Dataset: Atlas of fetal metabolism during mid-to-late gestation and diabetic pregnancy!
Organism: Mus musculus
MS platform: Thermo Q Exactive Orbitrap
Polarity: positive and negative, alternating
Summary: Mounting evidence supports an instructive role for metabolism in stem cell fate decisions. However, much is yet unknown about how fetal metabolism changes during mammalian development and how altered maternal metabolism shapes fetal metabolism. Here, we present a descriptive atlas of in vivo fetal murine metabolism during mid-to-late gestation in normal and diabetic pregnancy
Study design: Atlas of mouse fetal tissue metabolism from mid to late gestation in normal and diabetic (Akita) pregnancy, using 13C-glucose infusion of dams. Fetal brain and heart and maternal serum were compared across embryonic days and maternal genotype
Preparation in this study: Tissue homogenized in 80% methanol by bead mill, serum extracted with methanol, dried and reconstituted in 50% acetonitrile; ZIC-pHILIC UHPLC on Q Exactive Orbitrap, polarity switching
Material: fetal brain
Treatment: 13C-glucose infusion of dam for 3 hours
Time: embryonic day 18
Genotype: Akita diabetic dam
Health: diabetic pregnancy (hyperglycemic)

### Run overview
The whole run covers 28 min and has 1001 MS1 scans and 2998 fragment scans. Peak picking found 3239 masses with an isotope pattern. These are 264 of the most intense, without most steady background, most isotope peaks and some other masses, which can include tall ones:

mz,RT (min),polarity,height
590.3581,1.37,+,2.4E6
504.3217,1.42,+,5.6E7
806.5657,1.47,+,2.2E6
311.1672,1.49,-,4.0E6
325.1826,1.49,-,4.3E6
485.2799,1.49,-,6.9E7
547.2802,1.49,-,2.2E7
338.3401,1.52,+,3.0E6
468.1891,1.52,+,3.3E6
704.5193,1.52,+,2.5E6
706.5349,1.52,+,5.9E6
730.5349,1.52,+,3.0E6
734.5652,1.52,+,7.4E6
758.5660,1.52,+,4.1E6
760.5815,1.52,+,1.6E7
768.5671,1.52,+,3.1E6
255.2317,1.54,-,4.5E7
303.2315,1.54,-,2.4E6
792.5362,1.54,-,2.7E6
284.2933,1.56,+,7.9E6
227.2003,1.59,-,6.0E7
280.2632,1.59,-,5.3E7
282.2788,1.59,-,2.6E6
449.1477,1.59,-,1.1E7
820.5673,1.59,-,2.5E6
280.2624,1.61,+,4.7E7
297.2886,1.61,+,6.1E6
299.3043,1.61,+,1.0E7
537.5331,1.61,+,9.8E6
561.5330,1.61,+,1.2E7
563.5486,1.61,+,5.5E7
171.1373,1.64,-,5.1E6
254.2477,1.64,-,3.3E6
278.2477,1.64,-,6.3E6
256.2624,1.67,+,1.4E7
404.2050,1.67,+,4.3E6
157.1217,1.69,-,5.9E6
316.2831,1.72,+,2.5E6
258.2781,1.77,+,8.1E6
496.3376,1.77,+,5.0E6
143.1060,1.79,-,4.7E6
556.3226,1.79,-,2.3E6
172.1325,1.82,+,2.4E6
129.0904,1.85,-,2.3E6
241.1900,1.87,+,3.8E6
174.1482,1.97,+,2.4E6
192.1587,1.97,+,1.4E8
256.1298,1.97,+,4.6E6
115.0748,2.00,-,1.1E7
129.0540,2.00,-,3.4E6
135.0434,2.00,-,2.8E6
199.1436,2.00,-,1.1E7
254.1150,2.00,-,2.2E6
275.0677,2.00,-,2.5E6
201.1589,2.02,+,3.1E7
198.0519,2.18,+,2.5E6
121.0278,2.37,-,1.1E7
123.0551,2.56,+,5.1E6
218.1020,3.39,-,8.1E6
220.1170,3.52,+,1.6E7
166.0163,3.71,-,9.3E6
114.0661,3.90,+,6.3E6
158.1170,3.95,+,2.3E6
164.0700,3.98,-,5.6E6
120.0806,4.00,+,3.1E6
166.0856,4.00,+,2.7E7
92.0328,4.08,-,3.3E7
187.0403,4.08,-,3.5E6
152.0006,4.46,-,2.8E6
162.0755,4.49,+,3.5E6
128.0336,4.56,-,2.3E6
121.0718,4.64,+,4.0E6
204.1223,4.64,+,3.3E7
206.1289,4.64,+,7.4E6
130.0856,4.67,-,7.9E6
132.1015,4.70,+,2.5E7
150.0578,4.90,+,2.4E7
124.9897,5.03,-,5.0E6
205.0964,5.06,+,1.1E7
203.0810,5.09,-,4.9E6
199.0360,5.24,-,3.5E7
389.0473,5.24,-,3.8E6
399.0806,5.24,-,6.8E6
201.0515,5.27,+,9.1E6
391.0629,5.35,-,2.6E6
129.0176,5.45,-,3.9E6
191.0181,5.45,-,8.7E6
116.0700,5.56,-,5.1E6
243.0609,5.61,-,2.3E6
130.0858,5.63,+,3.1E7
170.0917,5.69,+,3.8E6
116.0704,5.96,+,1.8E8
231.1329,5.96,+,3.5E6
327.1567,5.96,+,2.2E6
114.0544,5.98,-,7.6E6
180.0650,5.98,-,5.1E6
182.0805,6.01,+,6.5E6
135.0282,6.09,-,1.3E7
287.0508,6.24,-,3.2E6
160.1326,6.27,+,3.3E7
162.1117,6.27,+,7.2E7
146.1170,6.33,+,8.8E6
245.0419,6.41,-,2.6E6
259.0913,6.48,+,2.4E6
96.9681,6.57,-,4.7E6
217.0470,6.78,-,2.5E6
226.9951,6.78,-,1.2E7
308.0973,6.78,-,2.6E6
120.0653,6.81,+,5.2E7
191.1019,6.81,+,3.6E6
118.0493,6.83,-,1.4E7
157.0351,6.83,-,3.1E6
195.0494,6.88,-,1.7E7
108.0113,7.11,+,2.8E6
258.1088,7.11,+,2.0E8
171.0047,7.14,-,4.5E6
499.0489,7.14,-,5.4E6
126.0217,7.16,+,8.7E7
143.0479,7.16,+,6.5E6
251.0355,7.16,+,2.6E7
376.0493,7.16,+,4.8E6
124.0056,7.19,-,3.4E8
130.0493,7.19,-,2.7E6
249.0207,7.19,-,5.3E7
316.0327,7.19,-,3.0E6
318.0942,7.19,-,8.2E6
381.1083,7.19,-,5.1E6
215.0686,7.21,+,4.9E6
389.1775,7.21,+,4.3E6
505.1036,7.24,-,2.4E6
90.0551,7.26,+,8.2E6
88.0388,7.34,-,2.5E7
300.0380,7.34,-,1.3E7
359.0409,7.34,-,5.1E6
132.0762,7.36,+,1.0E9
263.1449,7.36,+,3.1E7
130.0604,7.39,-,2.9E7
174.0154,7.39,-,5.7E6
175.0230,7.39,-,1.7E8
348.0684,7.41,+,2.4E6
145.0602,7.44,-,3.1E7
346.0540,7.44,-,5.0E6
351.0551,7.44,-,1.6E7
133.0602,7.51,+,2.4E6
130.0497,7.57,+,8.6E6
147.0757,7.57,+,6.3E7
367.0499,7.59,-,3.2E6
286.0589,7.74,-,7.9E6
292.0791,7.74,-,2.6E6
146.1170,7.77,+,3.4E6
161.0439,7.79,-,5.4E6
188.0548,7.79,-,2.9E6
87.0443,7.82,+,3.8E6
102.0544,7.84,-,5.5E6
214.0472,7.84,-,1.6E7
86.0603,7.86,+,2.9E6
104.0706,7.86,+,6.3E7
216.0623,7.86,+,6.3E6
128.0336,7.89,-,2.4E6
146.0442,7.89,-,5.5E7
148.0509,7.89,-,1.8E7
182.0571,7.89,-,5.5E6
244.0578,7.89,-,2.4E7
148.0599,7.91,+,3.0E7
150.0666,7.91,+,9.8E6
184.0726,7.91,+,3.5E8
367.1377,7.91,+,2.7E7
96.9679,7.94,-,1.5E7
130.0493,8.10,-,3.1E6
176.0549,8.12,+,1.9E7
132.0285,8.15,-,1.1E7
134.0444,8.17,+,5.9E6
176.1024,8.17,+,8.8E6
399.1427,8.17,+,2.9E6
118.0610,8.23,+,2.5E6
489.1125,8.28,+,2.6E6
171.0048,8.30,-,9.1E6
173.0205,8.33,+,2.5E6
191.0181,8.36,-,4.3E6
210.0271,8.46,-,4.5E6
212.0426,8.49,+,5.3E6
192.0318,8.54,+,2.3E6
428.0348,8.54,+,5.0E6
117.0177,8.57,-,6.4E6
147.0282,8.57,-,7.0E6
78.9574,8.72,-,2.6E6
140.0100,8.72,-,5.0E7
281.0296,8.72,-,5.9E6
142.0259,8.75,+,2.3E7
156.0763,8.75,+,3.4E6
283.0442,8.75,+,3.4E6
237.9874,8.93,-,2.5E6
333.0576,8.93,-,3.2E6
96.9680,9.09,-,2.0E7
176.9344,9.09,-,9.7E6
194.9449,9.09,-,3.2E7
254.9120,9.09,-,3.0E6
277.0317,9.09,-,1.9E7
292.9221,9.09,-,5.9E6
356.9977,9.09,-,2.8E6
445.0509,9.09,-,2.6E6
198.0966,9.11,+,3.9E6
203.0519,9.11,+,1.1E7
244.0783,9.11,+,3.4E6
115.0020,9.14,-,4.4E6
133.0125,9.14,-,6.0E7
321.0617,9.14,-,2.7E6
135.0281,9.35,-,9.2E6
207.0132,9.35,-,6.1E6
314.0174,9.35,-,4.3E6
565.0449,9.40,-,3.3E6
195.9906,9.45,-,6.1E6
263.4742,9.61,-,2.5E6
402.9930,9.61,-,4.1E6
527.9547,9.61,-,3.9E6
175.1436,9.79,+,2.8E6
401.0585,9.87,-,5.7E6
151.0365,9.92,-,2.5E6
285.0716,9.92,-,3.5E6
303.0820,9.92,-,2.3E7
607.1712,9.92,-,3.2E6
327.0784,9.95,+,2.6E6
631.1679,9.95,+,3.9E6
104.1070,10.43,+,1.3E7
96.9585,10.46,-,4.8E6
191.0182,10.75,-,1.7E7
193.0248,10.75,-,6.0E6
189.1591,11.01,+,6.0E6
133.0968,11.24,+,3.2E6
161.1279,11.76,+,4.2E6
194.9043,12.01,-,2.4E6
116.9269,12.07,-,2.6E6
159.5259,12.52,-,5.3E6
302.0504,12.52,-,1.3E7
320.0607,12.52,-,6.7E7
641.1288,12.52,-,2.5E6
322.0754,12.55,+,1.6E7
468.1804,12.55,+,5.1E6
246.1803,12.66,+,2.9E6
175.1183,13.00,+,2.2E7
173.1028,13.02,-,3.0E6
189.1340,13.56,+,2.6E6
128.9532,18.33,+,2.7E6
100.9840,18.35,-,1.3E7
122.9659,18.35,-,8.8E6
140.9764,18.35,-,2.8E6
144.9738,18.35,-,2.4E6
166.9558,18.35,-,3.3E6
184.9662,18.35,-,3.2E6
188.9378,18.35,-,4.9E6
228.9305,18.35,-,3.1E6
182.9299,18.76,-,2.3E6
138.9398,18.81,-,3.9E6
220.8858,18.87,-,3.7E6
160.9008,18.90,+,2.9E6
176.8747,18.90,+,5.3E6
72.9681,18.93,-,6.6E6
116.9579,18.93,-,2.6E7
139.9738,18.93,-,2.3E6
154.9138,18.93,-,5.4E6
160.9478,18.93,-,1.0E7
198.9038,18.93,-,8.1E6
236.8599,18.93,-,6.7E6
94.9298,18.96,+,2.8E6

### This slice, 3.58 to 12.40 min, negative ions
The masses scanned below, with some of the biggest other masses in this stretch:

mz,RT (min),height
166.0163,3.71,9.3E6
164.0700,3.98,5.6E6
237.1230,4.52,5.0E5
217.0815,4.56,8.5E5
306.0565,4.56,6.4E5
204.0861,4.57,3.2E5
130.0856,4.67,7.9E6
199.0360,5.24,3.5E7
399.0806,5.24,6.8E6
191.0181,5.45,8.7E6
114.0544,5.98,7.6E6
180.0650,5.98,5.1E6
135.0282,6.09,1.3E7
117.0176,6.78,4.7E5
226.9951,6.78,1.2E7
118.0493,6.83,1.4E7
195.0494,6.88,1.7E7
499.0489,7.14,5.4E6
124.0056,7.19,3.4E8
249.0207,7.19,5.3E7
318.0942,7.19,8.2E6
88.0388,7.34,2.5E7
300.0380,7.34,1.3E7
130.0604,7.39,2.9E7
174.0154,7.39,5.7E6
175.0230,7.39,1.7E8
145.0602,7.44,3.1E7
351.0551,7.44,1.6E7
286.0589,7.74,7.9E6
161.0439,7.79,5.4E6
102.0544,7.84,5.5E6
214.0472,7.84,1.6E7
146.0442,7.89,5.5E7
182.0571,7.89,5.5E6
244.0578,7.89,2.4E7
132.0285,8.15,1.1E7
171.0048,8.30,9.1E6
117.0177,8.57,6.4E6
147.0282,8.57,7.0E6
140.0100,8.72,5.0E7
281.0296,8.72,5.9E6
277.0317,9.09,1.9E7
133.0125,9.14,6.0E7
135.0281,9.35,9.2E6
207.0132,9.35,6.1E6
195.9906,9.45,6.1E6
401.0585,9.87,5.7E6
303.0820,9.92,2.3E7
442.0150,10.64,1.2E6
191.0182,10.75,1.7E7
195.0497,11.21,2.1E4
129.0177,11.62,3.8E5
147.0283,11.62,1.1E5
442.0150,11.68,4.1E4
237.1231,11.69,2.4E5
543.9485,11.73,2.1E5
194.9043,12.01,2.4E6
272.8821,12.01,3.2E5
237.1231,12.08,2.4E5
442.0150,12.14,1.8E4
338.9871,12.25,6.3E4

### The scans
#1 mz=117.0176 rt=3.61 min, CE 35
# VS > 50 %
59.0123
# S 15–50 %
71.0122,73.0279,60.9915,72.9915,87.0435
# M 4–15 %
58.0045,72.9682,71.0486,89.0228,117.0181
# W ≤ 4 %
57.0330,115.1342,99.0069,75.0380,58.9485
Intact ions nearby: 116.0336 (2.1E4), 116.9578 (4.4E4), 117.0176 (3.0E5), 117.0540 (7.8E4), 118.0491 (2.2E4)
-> Precursor loses CO2 to 73.0279, CH2O2 to 71.0122.

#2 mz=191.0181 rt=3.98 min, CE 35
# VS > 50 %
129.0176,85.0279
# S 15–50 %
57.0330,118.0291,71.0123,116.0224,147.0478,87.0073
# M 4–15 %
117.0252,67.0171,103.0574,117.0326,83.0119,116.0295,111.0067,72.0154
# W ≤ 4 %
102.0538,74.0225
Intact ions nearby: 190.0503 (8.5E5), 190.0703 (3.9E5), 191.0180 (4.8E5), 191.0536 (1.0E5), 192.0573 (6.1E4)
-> Ion C6H7O7-, likely [M-H]- of C6H8O7; structure open. Much of the strong signal is not assigned to this ion.

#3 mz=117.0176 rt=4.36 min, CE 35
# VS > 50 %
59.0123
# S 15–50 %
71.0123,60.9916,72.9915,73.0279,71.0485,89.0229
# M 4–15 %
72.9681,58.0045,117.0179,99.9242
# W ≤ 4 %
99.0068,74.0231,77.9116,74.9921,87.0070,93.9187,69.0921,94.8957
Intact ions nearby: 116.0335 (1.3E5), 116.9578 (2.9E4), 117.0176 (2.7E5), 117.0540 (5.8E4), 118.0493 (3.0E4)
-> Precursor loses CO to 89.0229, CO2 to 73.0279, CH2O2 to 71.0123.

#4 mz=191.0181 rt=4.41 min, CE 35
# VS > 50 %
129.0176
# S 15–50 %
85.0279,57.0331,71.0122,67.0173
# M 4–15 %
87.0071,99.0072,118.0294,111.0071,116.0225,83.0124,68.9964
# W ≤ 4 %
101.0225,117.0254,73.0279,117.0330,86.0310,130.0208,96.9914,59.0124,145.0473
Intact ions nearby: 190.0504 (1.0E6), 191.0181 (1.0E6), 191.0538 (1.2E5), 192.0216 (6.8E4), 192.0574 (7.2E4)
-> Ion formula C6H7O7-; adduct and structure open. Much of the strong signal is not assigned to this ion.

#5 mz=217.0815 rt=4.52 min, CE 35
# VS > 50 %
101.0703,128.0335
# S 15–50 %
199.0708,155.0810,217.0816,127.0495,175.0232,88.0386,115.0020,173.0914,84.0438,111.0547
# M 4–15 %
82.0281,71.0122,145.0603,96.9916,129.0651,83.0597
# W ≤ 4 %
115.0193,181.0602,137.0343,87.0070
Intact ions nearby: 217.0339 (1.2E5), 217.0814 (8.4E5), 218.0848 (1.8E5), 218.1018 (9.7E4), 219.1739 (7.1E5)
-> Ion formula probably C8H13N2O5-. The call may need more than this one scan.

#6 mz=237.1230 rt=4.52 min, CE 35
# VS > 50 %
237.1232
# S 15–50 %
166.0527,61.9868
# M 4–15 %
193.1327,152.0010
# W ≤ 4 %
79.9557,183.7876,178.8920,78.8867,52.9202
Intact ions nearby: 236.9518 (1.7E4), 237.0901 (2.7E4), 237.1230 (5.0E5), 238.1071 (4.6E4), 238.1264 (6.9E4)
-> Ion formula probably C12H17N2O3-. A better scan would help confirm this.

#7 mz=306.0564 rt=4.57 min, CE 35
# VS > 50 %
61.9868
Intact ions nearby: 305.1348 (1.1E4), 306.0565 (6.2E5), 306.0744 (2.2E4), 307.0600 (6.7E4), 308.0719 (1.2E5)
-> Reads as inorganic or metal-containing ion. A better scan would help confirm this.

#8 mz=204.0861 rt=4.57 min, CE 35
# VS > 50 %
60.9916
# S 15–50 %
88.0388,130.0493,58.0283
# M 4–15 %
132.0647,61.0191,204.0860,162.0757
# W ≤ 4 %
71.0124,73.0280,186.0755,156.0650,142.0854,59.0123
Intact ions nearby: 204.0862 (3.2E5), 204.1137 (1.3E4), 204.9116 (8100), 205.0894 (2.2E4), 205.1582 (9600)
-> Ion formula probably C8H14NO5-. The call may need more than this one scan. Much of the strong signal is not assigned to this ion.

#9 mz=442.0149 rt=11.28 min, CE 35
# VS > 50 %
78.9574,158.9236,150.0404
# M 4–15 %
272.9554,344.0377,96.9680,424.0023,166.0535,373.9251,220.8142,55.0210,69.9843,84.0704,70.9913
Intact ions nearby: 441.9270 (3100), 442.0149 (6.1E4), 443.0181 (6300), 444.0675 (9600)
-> [M-H]- of C10H15N5O11P2, probably Guanosine diphosphate, Nc1nc(=O)c2ncn(C3OC(COP(=O)(O)OP(=O)(O)O)C(O)C3O)c2[nH]1. Much of the strong signal is not assigned to this ion.

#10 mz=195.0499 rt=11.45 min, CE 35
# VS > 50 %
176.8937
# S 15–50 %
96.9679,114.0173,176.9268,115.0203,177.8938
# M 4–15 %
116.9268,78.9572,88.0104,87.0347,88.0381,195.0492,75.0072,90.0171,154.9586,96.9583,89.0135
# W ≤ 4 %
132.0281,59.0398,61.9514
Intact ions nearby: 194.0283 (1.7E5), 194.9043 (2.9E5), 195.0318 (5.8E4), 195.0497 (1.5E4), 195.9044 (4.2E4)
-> Ion formula probably C6H11O7-. A better scan would help confirm this. The spectrum may be mixed.

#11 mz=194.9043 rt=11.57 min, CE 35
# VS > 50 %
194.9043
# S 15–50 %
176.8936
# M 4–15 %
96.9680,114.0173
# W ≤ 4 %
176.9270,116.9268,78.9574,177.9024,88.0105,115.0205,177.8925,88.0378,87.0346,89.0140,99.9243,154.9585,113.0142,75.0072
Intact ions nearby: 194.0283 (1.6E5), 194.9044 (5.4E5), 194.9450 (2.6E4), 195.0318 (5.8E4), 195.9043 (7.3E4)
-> Reads as inorganic or metal-containing ion.

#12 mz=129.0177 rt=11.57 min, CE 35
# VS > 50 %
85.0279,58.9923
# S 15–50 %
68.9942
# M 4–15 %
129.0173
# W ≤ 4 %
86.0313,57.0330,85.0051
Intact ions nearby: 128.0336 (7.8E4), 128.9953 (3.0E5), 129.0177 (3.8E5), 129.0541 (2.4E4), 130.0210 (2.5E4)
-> Ion formula probably C5H5O4-. The spectrum may be mixed.

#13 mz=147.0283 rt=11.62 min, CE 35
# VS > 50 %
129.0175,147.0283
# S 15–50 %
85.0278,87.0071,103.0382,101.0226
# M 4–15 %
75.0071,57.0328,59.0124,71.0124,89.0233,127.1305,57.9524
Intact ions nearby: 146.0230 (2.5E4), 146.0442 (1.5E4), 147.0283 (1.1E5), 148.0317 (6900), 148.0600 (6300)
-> Ion formula probably C5H7O5-. A better scan would help confirm this.

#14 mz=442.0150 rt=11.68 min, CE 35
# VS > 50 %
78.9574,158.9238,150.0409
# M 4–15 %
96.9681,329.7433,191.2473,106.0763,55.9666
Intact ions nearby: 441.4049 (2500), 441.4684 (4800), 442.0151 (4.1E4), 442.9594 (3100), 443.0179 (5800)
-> [M-H]- of C10H15N5O11P2, probably Guanosine diphosphate, Nc1nc(=O)c2ncn(C3OC(COP(=O)(O)OP(=O)(O)O)C(O)C3O)c2[nH]1. Much of the strong signal is not assigned to this ion.

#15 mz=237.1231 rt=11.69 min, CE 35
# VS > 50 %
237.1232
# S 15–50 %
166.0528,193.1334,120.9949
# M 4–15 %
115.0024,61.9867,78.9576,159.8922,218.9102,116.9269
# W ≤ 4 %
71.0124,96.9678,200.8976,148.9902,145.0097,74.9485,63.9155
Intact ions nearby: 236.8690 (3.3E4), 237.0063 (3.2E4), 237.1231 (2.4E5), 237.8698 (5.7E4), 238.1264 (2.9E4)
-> Ion formula probably C12H17N2O3-. A better scan would help confirm this.

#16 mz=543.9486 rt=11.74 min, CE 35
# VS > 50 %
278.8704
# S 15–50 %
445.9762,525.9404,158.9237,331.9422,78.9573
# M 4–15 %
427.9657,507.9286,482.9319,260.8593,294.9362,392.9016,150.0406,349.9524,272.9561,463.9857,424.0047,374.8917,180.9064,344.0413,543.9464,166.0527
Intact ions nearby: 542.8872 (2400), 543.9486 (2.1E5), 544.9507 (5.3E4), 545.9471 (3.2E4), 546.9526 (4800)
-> Reads as inorganic or metal-containing ion.

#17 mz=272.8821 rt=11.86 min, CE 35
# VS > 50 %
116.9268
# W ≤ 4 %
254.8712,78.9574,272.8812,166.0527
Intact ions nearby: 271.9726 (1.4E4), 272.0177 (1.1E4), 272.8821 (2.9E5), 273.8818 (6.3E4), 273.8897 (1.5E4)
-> Reads as inorganic or metal-containing ion.

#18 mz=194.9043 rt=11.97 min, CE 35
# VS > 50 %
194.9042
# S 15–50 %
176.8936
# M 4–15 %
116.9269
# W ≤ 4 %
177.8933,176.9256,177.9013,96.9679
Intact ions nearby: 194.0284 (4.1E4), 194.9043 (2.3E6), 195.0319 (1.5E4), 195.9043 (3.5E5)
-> Reads as inorganic or metal-containing ion.

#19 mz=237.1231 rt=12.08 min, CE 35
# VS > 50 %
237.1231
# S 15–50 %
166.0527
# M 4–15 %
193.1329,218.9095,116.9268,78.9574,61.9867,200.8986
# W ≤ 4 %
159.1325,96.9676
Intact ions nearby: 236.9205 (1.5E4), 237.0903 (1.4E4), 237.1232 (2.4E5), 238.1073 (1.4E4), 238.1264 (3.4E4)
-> Ion formula probably C12H17N2O3-. A better scan would help confirm this.

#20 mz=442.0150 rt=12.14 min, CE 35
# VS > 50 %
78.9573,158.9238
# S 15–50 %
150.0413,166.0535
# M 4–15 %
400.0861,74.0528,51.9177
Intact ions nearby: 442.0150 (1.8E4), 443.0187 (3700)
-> [M-H]- of C10H15N5O11P2, probably Guanosine diphosphate, Nc1nc(=O)c2ncn(C3OC(COP(=O)(O)OP(=O)(O)O)C(O)C3O)c2[nH]1. Much of the strong signal is not assigned to this ion.

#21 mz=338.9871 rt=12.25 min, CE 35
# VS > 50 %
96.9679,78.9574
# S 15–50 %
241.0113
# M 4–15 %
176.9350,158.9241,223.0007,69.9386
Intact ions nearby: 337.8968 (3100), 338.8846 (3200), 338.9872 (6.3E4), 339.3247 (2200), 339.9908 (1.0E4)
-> Ion formula C6H13O12P2-; adduct and structure open. A better scan would help confirm this. Much of the strong signal is not assigned to this ion.

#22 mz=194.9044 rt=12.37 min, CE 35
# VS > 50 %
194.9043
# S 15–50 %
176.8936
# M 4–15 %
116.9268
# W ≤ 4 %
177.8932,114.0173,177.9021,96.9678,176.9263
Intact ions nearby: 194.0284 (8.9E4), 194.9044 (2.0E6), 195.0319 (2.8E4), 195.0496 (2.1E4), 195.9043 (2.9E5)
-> Reads as inorganic or metal-containing ion.

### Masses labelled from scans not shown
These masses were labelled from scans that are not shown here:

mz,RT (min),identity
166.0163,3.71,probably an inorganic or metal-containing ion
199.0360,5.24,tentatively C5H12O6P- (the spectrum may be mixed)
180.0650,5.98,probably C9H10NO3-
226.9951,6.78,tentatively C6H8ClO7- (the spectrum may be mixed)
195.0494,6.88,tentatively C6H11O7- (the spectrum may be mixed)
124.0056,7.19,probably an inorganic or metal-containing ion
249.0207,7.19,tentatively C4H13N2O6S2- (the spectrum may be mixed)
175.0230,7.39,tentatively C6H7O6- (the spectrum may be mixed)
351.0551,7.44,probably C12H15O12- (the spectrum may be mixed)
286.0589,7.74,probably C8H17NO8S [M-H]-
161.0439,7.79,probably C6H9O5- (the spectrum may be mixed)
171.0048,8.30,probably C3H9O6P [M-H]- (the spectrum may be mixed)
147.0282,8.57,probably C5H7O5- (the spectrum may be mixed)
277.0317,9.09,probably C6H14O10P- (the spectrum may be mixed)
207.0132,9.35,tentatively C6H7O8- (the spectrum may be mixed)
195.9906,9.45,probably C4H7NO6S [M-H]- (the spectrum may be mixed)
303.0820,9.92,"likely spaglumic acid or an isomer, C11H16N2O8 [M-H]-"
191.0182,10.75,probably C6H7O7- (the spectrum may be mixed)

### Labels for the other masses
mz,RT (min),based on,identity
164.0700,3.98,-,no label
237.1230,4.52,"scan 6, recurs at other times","tentatively C12H17N2O3- (perhaps background, or a peak's tail)"
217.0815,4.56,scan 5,tentatively C8H13N2O5-
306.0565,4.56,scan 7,probably an inorganic or metal-containing ion
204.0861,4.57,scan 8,tentatively C8H14NO5- (the spectrum may be mixed)
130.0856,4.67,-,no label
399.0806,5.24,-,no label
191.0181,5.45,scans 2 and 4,probably C6H8O7 [M-H]- (the spectrum may be mixed)
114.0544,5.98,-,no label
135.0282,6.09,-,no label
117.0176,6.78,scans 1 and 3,no label
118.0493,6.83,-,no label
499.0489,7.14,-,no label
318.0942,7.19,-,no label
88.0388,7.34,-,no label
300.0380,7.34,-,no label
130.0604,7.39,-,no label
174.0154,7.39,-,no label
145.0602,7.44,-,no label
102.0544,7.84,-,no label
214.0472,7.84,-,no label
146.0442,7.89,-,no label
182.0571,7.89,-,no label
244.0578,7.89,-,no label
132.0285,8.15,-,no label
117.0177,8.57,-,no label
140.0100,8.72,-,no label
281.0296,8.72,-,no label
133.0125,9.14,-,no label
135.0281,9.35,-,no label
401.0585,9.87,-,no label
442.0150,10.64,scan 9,"likely Guanosine diphosphate, C10H15N5O11P2 [M-H]- (the spectrum may be mixed)"
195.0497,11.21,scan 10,tentatively C6H11O7- (the spectrum may be mixed)
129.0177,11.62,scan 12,tentatively C5H5O4- (the spectrum may be mixed)
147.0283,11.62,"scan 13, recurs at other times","tentatively C5H7O5- (perhaps background, or a peak's tail)"
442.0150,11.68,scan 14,"likely Guanosine diphosphate, C10H15N5O11P2 [M-H]- (the spectrum may be mixed)"
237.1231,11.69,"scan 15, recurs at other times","tentatively C12H17N2O3- (perhaps background, or a peak's tail)"
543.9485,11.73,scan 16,probably an inorganic or metal-containing ion
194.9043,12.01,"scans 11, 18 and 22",probably an inorganic or metal-containing ion
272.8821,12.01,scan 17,probably an inorganic or metal-containing ion
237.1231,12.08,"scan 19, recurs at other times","tentatively C12H17N2O3- (perhaps background, or a peak's tail)"
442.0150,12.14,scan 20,"likely Guanosine diphosphate, C10H15N5O11P2 [M-H]- (the spectrum may be mixed)"
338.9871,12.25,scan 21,probably C6H13O12P2- (the spectrum may be mixed)